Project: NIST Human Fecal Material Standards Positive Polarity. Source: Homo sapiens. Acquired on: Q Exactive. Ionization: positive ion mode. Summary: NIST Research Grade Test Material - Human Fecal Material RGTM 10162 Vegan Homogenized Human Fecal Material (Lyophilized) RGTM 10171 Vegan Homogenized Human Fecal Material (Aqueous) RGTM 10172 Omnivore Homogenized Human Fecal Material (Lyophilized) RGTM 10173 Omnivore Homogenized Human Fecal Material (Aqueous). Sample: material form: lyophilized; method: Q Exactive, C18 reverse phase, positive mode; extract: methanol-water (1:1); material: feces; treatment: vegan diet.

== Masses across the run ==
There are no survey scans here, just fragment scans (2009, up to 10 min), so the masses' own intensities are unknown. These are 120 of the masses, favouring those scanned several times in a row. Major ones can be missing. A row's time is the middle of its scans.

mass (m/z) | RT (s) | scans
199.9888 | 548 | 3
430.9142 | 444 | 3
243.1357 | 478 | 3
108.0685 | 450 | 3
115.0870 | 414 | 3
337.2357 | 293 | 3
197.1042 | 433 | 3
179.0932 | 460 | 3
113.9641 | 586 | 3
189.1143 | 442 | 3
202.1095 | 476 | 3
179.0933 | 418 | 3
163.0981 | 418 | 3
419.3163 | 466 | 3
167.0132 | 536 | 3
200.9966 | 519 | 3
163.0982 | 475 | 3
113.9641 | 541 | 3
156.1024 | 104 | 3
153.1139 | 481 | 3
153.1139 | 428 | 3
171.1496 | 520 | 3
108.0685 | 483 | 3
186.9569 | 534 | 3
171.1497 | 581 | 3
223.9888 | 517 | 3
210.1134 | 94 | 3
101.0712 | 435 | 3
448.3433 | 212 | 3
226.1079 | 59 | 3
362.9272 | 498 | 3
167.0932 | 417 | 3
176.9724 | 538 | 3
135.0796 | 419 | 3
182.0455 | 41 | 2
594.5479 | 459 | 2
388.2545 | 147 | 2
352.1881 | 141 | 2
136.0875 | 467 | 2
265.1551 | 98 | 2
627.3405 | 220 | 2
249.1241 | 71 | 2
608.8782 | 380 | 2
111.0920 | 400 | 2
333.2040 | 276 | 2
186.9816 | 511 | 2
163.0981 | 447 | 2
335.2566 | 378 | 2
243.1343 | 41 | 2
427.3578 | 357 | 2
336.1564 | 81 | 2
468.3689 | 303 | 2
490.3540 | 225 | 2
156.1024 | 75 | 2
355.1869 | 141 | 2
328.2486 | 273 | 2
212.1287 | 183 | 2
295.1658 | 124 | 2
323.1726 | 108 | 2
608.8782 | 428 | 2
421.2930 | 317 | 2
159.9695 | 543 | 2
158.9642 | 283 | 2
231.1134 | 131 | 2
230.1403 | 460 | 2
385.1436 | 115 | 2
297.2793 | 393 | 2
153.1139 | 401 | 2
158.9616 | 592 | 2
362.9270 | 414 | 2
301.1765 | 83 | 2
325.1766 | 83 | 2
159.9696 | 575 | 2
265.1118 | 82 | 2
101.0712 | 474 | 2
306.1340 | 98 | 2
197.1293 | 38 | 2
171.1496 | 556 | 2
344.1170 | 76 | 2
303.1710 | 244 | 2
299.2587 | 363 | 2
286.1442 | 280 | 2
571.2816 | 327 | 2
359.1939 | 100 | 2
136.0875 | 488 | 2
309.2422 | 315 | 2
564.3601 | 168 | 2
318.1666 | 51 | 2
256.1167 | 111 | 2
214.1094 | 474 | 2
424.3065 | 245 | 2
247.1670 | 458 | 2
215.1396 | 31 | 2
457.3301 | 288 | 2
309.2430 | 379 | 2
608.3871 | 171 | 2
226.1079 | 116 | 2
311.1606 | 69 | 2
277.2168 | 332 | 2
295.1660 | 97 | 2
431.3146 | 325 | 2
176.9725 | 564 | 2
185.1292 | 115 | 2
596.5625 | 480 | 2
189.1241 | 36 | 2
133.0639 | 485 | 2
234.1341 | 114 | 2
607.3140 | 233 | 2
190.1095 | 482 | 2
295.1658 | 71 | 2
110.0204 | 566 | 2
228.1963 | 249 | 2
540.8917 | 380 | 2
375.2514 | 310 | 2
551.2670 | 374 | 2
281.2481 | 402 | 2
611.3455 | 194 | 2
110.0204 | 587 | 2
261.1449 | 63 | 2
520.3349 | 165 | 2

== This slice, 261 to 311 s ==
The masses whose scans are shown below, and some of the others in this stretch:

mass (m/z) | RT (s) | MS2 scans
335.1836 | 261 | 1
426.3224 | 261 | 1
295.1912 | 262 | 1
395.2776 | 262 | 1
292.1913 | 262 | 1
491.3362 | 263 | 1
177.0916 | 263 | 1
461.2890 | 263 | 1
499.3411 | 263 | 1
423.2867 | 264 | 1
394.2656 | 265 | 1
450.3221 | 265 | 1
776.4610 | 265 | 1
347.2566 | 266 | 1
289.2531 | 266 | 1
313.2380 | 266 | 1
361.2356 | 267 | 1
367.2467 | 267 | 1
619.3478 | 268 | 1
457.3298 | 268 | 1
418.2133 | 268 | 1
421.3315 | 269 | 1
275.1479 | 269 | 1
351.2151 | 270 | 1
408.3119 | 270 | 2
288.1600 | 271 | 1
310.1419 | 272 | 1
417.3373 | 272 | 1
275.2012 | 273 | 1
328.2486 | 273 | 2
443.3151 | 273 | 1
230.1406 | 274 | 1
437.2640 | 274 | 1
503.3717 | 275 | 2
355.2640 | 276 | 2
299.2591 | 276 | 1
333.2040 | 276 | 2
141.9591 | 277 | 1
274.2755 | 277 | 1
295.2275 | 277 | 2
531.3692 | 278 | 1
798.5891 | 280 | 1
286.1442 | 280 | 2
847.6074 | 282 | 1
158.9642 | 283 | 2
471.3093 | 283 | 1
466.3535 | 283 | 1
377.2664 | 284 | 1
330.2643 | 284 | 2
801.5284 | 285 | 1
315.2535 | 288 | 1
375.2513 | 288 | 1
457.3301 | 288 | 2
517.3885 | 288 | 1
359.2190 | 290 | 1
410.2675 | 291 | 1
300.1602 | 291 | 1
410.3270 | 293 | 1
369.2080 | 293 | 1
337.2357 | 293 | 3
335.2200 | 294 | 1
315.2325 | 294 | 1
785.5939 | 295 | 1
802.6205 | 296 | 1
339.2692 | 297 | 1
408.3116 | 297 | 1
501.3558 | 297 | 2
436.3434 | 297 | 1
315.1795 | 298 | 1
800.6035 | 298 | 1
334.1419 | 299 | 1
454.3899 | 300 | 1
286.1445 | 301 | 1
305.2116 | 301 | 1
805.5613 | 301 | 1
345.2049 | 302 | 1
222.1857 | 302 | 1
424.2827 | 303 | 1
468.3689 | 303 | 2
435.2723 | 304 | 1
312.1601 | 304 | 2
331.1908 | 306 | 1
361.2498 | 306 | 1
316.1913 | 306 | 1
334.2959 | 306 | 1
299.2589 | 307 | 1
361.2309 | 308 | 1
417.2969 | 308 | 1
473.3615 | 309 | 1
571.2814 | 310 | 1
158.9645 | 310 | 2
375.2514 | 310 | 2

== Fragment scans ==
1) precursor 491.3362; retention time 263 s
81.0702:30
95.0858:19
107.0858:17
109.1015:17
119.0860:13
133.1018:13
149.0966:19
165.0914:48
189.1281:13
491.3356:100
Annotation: Ion formula probably C29H47O6+. Another ion of the same compound would help confirm this.
Fragment ions: 81.0702 C6H9+ | 95.0858 C7H11+ | 107.0858 C8H11+ | 109.1015 C8H13+ | 119.0860 C9H11+ | 133.1018 C10H13+ | 149.0966 C10H13O+ | 165.0914 C10H13O2+ | 189.1281 C13H17O+ | 491.3356 C29H47O6+ (precursor)

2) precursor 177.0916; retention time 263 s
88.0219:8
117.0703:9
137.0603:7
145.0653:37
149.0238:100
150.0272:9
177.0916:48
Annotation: Composition C11H13O2+; not identified further. Some main peaks are unassigned, so the spectrum may be mixed.

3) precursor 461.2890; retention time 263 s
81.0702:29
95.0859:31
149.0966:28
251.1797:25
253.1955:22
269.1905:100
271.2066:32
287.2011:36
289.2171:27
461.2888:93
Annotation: Ion C27H41O6+, likely [M+H]+ of C27H40O6; structure open.
Fragment ions: 81.0702 C6H9+ | 95.0859 C7H11+ | 149.0966 C10H13O+ | 251.1797 C19H23+ | 253.1955 C19H25+ | 269.1905 C19H25O+ | 271.2066 C19H27O+ | 287.2011 C19H27O2+ | 289.2171 C19H29O2+ | 461.2888 C27H41O6+ (precursor)

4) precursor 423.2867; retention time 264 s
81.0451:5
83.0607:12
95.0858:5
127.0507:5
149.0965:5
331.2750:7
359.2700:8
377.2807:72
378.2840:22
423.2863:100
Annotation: Ion C23H39N2O5+, likely [M+H]+ of C23H38N2O5; structure open.
Fragment ions: 81.0451 C4H5N2+ | 83.0607 C4H7N2+ | 95.0858 C7H11+ | 127.0507 C5H7N2O2+ | 149.0965 C10H13O+ | 331.2750 C21H35N2O+ | 359.2700 C22H35N2O2+ | 377.2807 C22H37N2O3+ | 423.2863 C23H39N2O5+ (precursor)

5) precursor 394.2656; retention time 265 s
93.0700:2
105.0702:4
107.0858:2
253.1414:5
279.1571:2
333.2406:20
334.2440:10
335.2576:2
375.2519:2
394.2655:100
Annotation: Ion C21H38NaO5+, likely [M+Na]+ of C21H38O5; structure open. The selected precursor is its M+1 isotope peak.

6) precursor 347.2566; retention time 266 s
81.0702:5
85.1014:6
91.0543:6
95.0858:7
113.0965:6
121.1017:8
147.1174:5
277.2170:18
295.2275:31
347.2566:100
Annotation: Ion formula probably C20H36NaO3+.
Fragment ions: 81.0702 C6H9+ | 85.1014 C6H13+ | 91.0543 C7H7+ | 95.0858 C7H11+ | 113.0965 C7H13O+ | 121.1017 C9H13+ | 147.1174 C11H15+ | 277.2170 C18H29O2+ | 295.2275 C18H31O3+ | 347.2566 C20H36NaO3+ (precursor)

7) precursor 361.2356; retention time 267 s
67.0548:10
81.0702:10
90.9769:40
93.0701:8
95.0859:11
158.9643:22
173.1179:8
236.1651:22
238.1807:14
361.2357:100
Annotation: Ion C20H34NaO4+, likely [M+Na]+ of C20H34O4; structure open. A better scan would help confirm this.
Fragment ions: 67.0548 C5H7+ | 81.0702 C6H9+ | 93.0701 C7H9+ | 95.0859 C7H11+ | 173.1179 C9H17O3+ | 361.2357 C20H34NaO4+ (precursor)

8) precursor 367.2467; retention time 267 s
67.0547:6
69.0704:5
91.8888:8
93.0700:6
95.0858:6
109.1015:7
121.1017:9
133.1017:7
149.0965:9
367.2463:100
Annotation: Ion formula probably C19H36NaO5+. Another ion of the same compound would help confirm this.
Fragment ions: 67.0547 C5H7+ | 69.0704 C5H9+ | 93.0700 C7H9+ | 95.0858 C7H11+ | 109.1015 C8H13+ | 121.1017 C9H13+ | 133.1017 C10H13+ | 149.0965 C10H13O+ | 367.2463 C19H36NaO5+ (precursor)

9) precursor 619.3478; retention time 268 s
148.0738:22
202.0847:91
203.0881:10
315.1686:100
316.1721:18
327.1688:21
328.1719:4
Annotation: [M+Na]+ of C33H48N4O6, probably Stercobilinogen, CCC1C(=O)NC(Cc2[nH]c(Cc3[nH]c(CC4NC(=O)C(C)C4CC)c(C)c3CCC(=O)O)c(CCC(=O)O)c2C)C1C.
Ranked candidates for C33H48N4O6 [M+Na]+: Stercobilinogen, CCC1C(=O)NC(Cc2[nH]c(Cc3[nH]c(CC4NC(=O)C(C)C4CC)c(C)c3CCC(=O)O)c(CCC(=O)O)c2C)C1C, p=77% | other, p=23%
Fragment ions: 148.0738 C7H11NNaO+ | 202.0847 C10H13NNaO2+ | 315.1686 C16H24N2NaO3+ | 327.1688 C17H24N2NaO3+

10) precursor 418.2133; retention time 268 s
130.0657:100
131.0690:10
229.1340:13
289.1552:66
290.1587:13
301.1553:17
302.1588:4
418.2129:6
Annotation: Ion C25H28N3O3+, likely [M+H]+ of C25H27N3O3; structure open.
Fragment ions: 130.0657 C9H8N+ | 229.1340 C14H17N2O+ | 289.1552 C16H21N2O3+ | 301.1553 C17H21N2O3+ | 418.2129 C25H28N3O3+ (precursor)

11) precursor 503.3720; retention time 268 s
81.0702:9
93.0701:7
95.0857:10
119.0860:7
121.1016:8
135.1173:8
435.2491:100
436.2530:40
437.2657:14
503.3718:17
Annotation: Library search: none. Formula: undetermined. Low-mass fragments fit 135.1173 C10H15+, 121.1016 C9H13+, 119.0860 C9H11+, 95.0857 C7H11+, 93.0701 C7H9+, 81.0702 C6H9+.

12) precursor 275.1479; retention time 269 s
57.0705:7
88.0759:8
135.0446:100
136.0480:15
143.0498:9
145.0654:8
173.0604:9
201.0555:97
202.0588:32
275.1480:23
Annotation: Ion formula probably C16H20NO3+. The selected precursor is its M+1 isotope peak.

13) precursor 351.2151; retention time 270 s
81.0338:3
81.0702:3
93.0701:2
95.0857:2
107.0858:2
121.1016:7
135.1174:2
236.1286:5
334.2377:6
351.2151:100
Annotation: Ion C18H32NaO5+, likely [M+Na]+ of C18H32O5; structure open.
Fragment ions: 81.0338 C5H5O+ | 81.0702 C6H9+ | 93.0701 C7H9+ | 95.0857 C7H11+ | 107.0858 C8H11+ | 121.1016 C9H13+ | 135.1174 C10H15+ | 351.2151 C18H32NaO5+ (precursor)

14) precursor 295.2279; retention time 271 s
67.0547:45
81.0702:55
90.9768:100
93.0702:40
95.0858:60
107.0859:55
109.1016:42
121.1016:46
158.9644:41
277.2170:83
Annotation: Ion C18H31O3+, likely [M+H]+ of C18H30O3; structure open.
Fragment ions: 67.0547 C5H7+ | 81.0702 C6H9+ | 93.0702 C7H9+ | 95.0858 C7H11+ | 107.0859 C8H11+ | 109.1016 C8H13+ | 121.1016 C9H13+ | 277.2170 C18H29O2+

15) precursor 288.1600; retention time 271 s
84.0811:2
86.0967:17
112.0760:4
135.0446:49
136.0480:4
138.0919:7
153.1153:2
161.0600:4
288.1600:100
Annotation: C17H21NO3, seen as [M+H]+. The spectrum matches Piperanine, O=C(C=CCCc1ccc2c(c1)OCO2)N1CCCCC1 (MSI level 2).
Fragment ions: 84.0811 C5H10N+ tetrahydropyridinium (piperidine type) | 86.0967 C5H12N+ (piece *N1CCCCC1) | 112.0760 C6H10NO+ (piece *C(=O)N1CCCCC1) | 135.0446 C8H7O2+ methylenedioxybenzyl or methoxybenzoyl | 138.0919 C8H12NO+ (piece *C=CC(=O)N1CCCCC1) | 161.0600 C10H9O2+ | 288.1600 C17H22NO3+ (precursor)

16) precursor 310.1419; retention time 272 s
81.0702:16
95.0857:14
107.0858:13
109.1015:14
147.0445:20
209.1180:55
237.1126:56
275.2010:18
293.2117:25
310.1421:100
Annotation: Comes out with scan 15, and the two masses fit one molecule, C17H21NO3, as [M+H]+ there and [M+Na]+ here. [M+Na]+ of C17H21NO3, probably Piperanine, O=C(C=CCCc1ccc2c(c1)OCO2)N1CCCCC1. Another ion of the same compound would help confirm this.
Fragment ions: 81.0702 C6H9+ | 95.0857 C7H11+ | 107.0858 C8H11+ | 109.1015 C8H13+ | 147.0445 C9H7O2+ | 209.1180 C12H17O3+ | 237.1126 C14H16NNaO+• | 310.1421 C17H21NNaO3+ (precursor)

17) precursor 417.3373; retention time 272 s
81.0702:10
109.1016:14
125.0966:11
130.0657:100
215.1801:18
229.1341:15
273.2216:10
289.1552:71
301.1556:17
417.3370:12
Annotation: Composition C27H45O3+; not identified further. Some main peaks are unassigned, so the spectrum may be mixed.

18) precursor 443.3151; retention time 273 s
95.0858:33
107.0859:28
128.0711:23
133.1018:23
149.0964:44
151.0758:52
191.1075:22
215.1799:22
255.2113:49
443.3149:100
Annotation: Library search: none. Formula: undetermined. Low-mass fragments fit 149.0964 C10H13O+, 133.1018 C10H13+, 128.0711 C6H10NO2+, 107.0859 C8H11+, 95.0858 C7H11+.

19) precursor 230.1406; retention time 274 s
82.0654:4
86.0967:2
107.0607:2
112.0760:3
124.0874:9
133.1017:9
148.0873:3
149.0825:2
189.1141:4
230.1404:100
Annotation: Ion formula probably C12H16N5+.
Fragment ions: 82.0654 C5H8N+ | 86.0967 C5H12N+ | 107.0607 C6H7N2+ | 124.0874 C6H10N3+ | 148.0873 C8H10N3+ | 149.0825 C7H9N4+ | 189.1141 C10H13N4+ | 230.1404 C12H16N5+ (precursor)

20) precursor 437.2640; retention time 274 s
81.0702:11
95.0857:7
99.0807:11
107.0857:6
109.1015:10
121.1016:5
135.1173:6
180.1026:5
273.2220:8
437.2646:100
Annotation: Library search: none. Candidate ion formulas, none certain: C23H37N2O6+, score 0.09. Low-mass fragments fit 135.1173 C10H15+, 121.1016 C9H13+, 109.1015 C8H13+, 107.0857 C8H11+, 99.0807 C6H11O+, 95.0857 C7H11+, 81.0702 C6H9+.

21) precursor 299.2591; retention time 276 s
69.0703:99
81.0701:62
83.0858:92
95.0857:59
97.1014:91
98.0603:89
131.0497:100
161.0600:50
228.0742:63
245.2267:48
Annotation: Composition C18H35O3+; not identified further.
Fragment ions: 69.0703 C5H9+ | 81.0701 C6H9+ | 83.0858 C6H11+ | 95.0857 C7H11+ | 97.1014 C7H13+ | 245.2267 C18H29+

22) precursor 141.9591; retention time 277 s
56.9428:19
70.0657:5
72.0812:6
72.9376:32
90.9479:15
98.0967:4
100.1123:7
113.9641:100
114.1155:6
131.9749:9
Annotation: Reads as inorganic or metal-containing ion.

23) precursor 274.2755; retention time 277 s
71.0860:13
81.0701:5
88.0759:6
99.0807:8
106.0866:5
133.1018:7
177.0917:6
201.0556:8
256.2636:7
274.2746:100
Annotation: Ion formula probably C16H36NO2+. A better scan would help confirm this.
Fragment ions: 71.0860 C5H11+ | 81.0701 C6H9+ | 99.0807 C6H11O+ | 256.2636 C16H34NO+ | 274.2746 C16H36NO2+ (precursor)

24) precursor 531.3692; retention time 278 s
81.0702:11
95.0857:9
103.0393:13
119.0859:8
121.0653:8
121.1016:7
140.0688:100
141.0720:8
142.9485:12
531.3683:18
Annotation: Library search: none. Formula: undetermined. Low-mass fragments fit 121.1016 C9H13+, 121.0653 C8H9O+, 119.0859 C9H11+, 103.0393 C4H7O3+, 95.0857 C7H11+, 81.0702 C6H9+.

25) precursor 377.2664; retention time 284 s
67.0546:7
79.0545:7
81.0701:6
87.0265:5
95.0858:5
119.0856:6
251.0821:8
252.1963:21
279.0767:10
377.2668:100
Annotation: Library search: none. Formula: undetermined. Low-mass fragments fit 119.0856 C9H11+, 95.0858 C7H11+, 81.0701 C6H9+, 79.0545 C6H7+, 67.0546 C5H7+.

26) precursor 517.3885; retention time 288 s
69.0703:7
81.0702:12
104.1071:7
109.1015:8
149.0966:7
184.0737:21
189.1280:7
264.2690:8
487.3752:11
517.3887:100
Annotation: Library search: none. Formula: undetermined. Low-mass fragments fit 149.0966 C10H13O+, 109.1015 C8H13+, 104.1071 C5H14NO+, 81.0702 C6H9+, 69.0703 C5H9+.

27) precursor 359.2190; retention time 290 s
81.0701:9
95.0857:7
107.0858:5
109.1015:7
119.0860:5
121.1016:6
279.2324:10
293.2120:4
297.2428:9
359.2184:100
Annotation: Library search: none. Formula: undetermined. Low-mass fragments fit 121.1016 C9H13+, 119.0860 C9H11+, 109.1015 C8H13+, 107.0858 C8H11+, 95.0857 C7H11+, 81.0701 C6H9+.

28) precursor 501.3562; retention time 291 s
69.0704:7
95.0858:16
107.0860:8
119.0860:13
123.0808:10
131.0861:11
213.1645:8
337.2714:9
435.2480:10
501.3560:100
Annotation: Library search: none. Candidate ion formulas, none certain: C29H50NaO5+, score 0.09. Low-mass fragments fit 131.0861 C10H11+, 123.0808 C8H11O+, 119.0860 C9H11+, 107.0860 C8H11+, 95.0858 C7H11+, 69.0704 C5H9+.

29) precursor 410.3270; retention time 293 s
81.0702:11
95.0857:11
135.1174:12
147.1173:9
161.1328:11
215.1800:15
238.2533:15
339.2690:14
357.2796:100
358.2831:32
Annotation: C24H40O4, seen as [M+NH4]+. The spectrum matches Deoxycholic acid, CC(CCC(=O)O)C1CCC2C3CCC4CC(O)CCC4(C)C3CC(O)C12C (MSI level 2). The isomer ChenoDeoxyCholic acid (CC(CCC(=O)O)C1CCC2C3C(O)CC4CC(O)CCC4(C)C3CCC12C) fits about as well.
Fragment ions: 81.0702 C6H9+ | 95.0857 C7H11+ | 135.1174 C10H15+ | 147.1173 C11H15+ | 161.1328 C12H17+ | 215.1800 C16H23+ | 339.2690 C24H35O+ | 357.2796 C24H37O2+

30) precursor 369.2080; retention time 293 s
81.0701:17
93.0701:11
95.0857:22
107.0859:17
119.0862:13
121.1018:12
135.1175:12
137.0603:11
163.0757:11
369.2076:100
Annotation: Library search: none. Formula: undetermined. Low-mass fragments fit 137.0603 C8H9O2+, 135.1175 C10H15+, 121.1018 C9H13+, 119.0862 C9H11+, 107.0859 C8H11+, 95.0857 C7H11+, 93.0701 C7H9+, 81.0701 C6H9+.

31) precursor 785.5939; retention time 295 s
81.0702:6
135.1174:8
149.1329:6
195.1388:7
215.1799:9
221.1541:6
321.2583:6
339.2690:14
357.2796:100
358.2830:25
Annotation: Elutes with scan 29, and together they fit one molecule, C24H40O4, as [M+NH4]+ there and [2M+H]+ here. That would make the ion C48H81O8+.
Fragment ions: 81.0702 C6H9+ | 135.1174 C10H15+ | 149.1329 C11H17+ | 195.1388 C12H19O2+ | 215.1799 C16H23+ | 221.1541 C14H21O2+ | 321.2583 C24H33+ | 339.2690 C24H35O+ | 357.2796 C24H37O2+

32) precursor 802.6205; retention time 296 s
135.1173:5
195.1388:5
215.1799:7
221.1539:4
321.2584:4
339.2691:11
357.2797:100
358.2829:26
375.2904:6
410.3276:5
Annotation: Comes out with scan 29, and together they fit one molecule, C24H40O4, as [M+NH4]+ there and [2M+NH4]+ here. That would make the ion C48H84NO8+.
Fragment ions: 135.1173 C10H15+ | 195.1388 C12H19O2+ | 215.1799 C16H23+ | 221.1539 C14H21O2+ | 321.2584 C24H33+ | 339.2691 C24H35O+ | 357.2797 C24H37O2+ | 375.2904 C24H39O3+ | 410.3276 C24H44NO4+

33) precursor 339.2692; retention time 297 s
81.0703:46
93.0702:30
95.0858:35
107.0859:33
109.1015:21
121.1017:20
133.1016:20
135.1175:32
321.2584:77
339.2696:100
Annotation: Ion formula probably C24H35O+.
Fragment ions: 81.0703 C6H9+ | 93.0702 C7H9+ | 95.0858 C7H11+ | 107.0859 C8H11+ | 109.1015 C8H13+ | 121.1017 C9H13+ | 133.1016 C10H13+ | 135.1175 C10H15+ | 321.2584 C24H33+ | 339.2696 C24H35O+ (precursor)

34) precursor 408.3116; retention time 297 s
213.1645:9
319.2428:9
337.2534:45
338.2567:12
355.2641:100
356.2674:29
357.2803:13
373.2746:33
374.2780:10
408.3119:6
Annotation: Composition C24H42NO4+; not identified further.
Fragment ions: 213.1645 C16H21+ | 319.2428 C24H31+ | 337.2534 C24H33O+ | 355.2641 C24H35O2+ | 373.2746 C24H37O3+ | 408.3119 C24H42NO4+ (precursor)

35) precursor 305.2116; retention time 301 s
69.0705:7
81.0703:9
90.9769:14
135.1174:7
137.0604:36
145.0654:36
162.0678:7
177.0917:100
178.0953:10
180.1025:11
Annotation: Composition C19H29O3+; not identified further.
Fragment ions: 69.0705 C5H9+ | 81.0703 C6H9+ | 135.1174 C10H15+ | 137.0604 C8H9O2+ | 145.0654 C10H9O+ | 177.0917 C11H13O2+

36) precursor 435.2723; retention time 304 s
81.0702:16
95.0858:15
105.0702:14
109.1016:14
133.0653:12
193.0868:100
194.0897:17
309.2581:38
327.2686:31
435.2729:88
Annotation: Ion formula probably C23H40NaO6+. A better scan would help confirm this.
Fragment ions: 81.0702 C6H9+ | 95.0858 C7H11+ | 105.0702 C8H9+ | 109.1016 C8H13+ | 133.0653 C9H9O+ | 193.0868 C11H13O3+ | 435.2729 C23H40NaO6+ (precursor)

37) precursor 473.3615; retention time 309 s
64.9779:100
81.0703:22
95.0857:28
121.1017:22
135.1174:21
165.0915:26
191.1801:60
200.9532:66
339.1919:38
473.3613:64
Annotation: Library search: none. Formula: undetermined. Low-mass fragments fit 135.1174 C10H15+, 121.1017 C9H13+, 95.0857 C7H11+, 81.0703 C6H9+.

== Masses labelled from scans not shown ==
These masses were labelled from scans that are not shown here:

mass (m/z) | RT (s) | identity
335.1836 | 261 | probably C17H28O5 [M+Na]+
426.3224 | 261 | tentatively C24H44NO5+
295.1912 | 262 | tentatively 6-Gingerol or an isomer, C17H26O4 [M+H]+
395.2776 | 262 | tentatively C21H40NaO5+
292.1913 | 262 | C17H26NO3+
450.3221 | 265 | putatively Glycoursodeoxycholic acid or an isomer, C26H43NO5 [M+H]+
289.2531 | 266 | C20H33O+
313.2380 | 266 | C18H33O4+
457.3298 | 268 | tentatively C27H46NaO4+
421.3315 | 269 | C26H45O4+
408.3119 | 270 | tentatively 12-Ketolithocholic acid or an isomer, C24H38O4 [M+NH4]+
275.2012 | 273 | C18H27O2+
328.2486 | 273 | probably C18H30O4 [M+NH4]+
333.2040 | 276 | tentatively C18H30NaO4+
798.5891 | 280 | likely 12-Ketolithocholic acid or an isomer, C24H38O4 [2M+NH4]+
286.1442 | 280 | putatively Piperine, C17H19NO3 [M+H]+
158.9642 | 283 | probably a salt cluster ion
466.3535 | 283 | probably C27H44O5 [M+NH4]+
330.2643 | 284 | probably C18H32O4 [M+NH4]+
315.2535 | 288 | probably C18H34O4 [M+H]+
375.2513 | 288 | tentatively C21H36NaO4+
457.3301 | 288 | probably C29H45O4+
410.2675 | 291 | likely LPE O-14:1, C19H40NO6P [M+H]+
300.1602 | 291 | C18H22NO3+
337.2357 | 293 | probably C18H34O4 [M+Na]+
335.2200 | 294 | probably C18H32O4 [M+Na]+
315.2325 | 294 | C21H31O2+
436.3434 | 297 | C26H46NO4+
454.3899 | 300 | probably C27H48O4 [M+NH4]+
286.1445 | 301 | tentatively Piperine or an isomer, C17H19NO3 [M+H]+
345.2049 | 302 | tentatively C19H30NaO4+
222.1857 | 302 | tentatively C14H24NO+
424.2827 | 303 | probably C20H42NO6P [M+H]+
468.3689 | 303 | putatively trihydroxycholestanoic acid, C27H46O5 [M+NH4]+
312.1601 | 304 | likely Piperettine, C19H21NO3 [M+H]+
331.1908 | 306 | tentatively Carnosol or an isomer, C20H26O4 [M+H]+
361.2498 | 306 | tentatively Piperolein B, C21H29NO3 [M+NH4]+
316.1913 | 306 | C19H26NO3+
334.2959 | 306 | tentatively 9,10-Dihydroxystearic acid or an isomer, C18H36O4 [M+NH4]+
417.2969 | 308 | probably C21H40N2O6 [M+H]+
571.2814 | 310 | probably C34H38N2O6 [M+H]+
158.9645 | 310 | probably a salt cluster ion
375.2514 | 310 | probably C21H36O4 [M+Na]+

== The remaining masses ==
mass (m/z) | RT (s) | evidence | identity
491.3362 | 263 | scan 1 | tentatively C29H47O6+
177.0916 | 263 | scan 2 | probably C11H13O2+ (the spectrum may be mixed)
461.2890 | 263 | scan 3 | probably C27H40O6 [M+H]+
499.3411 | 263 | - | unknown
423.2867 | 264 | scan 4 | probably C23H38N2O5 [M+H]+
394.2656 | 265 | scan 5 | perhaps an isotope peak of C21H38NaO5+
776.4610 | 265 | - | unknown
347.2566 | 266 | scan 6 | tentatively C20H36NaO3+
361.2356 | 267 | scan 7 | probably C20H34O4 [M+Na]+
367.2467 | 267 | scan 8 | tentatively C19H36NaO5+
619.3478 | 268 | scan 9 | likely Stercobilinogen, C33H48N4O6 [M+Na]+
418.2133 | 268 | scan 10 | probably C25H27N3O3 [M+H]+
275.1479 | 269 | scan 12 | perhaps an isotope peak of C16H20NO3+
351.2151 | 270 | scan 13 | probably C18H32O5 [M+Na]+
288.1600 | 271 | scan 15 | putatively Piperanine, C17H21NO3 [M+H]+
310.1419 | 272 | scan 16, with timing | probably [M+Na]+ of the molecule that gives 288.1600 (putatively Piperanine)
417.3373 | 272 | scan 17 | probably C27H45O3+ (the spectrum may be mixed)
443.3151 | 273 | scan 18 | unknown
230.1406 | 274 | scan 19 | tentatively C12H16N5+
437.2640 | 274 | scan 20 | unknown
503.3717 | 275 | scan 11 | unknown
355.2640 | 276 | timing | probably [M+H-2H2O]+ of the molecule that gives 798.5891 (likely 12-Ketolithocholic acid or an isomer)
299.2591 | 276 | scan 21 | C18H35O3+
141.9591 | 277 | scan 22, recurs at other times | probably an inorganic or metal-containing ion (perhaps background, or a peak's tail)
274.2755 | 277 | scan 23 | tentatively C16H36NO2+
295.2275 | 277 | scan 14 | probably C18H30O3 [M+H]+
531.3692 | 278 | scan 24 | unknown
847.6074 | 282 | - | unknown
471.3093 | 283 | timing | probably [M+Na]+ of the molecule that gives 466.3535 (C27H44O5)
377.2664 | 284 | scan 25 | unknown
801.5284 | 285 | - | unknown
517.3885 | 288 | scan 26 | unknown
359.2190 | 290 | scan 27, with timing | probably [M+2Na-H]+ of the molecule that gives 337.2357 (C18H34O4)
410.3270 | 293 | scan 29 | putatively Deoxycholic acid or an isomer, C24H40O4 [M+NH4]+
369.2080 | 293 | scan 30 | unknown
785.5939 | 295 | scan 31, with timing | probably [2M+H]+ of the molecule that gives 410.3270 (putatively Deoxycholic acid or an isomer)
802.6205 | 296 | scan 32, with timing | probably [2M+NH4]+ of the molecule that gives 410.3270 (putatively Deoxycholic acid or an isomer)
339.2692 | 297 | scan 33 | tentatively C24H35O+
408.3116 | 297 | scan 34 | C24H42NO4+
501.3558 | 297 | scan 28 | unknown
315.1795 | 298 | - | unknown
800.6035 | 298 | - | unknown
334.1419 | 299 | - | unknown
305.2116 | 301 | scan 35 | C19H29O3+
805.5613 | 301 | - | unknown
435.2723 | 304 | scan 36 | tentatively C23H40NaO6+
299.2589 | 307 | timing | probably [M+H-H2O]+ of the molecule that gives 334.2959 (tentatively 9,10-Dihydroxystearic acid or an isomer)
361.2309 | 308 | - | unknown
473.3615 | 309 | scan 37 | unknown

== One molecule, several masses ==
- At 271 s, 2 masses probably come from one molecule, putatively Piperanine (C17H21NO3): 288.1600 [M+H]+ and 310.1419 [M+Na]+.
- At 280 s, 2 masses probably come from one molecule, likely 12-Ketolithocholic acid or an isomer (C24H38O4): 798.5891 [2M+NH4]+ and 355.2640 [M+H-2H2O]+.
- At 283 s, 2 masses probably come from one molecule, C27H44O5: 466.3535 [M+NH4]+ and 471.3093 [M+Na]+.
- At 293 s, 3 masses probably come from one molecule, putatively Deoxycholic acid or an isomer (C24H40O4): 410.3270 [M+NH4]+, 785.5939 [2M+H]+ and 802.6205 [2M+NH4]+.
- At 293 s, 2 masses probably come from one molecule, C18H34O4: 337.2357 [M+Na]+ and 359.2190 [M+2Na-H]+.
- At 306 s, 2 masses probably come from one molecule, tentatively 9,10-Dihydroxystearic acid or an isomer (C18H36O4): 334.2959 [M+NH4]+ and 299.2589 [M+H-H2O]+.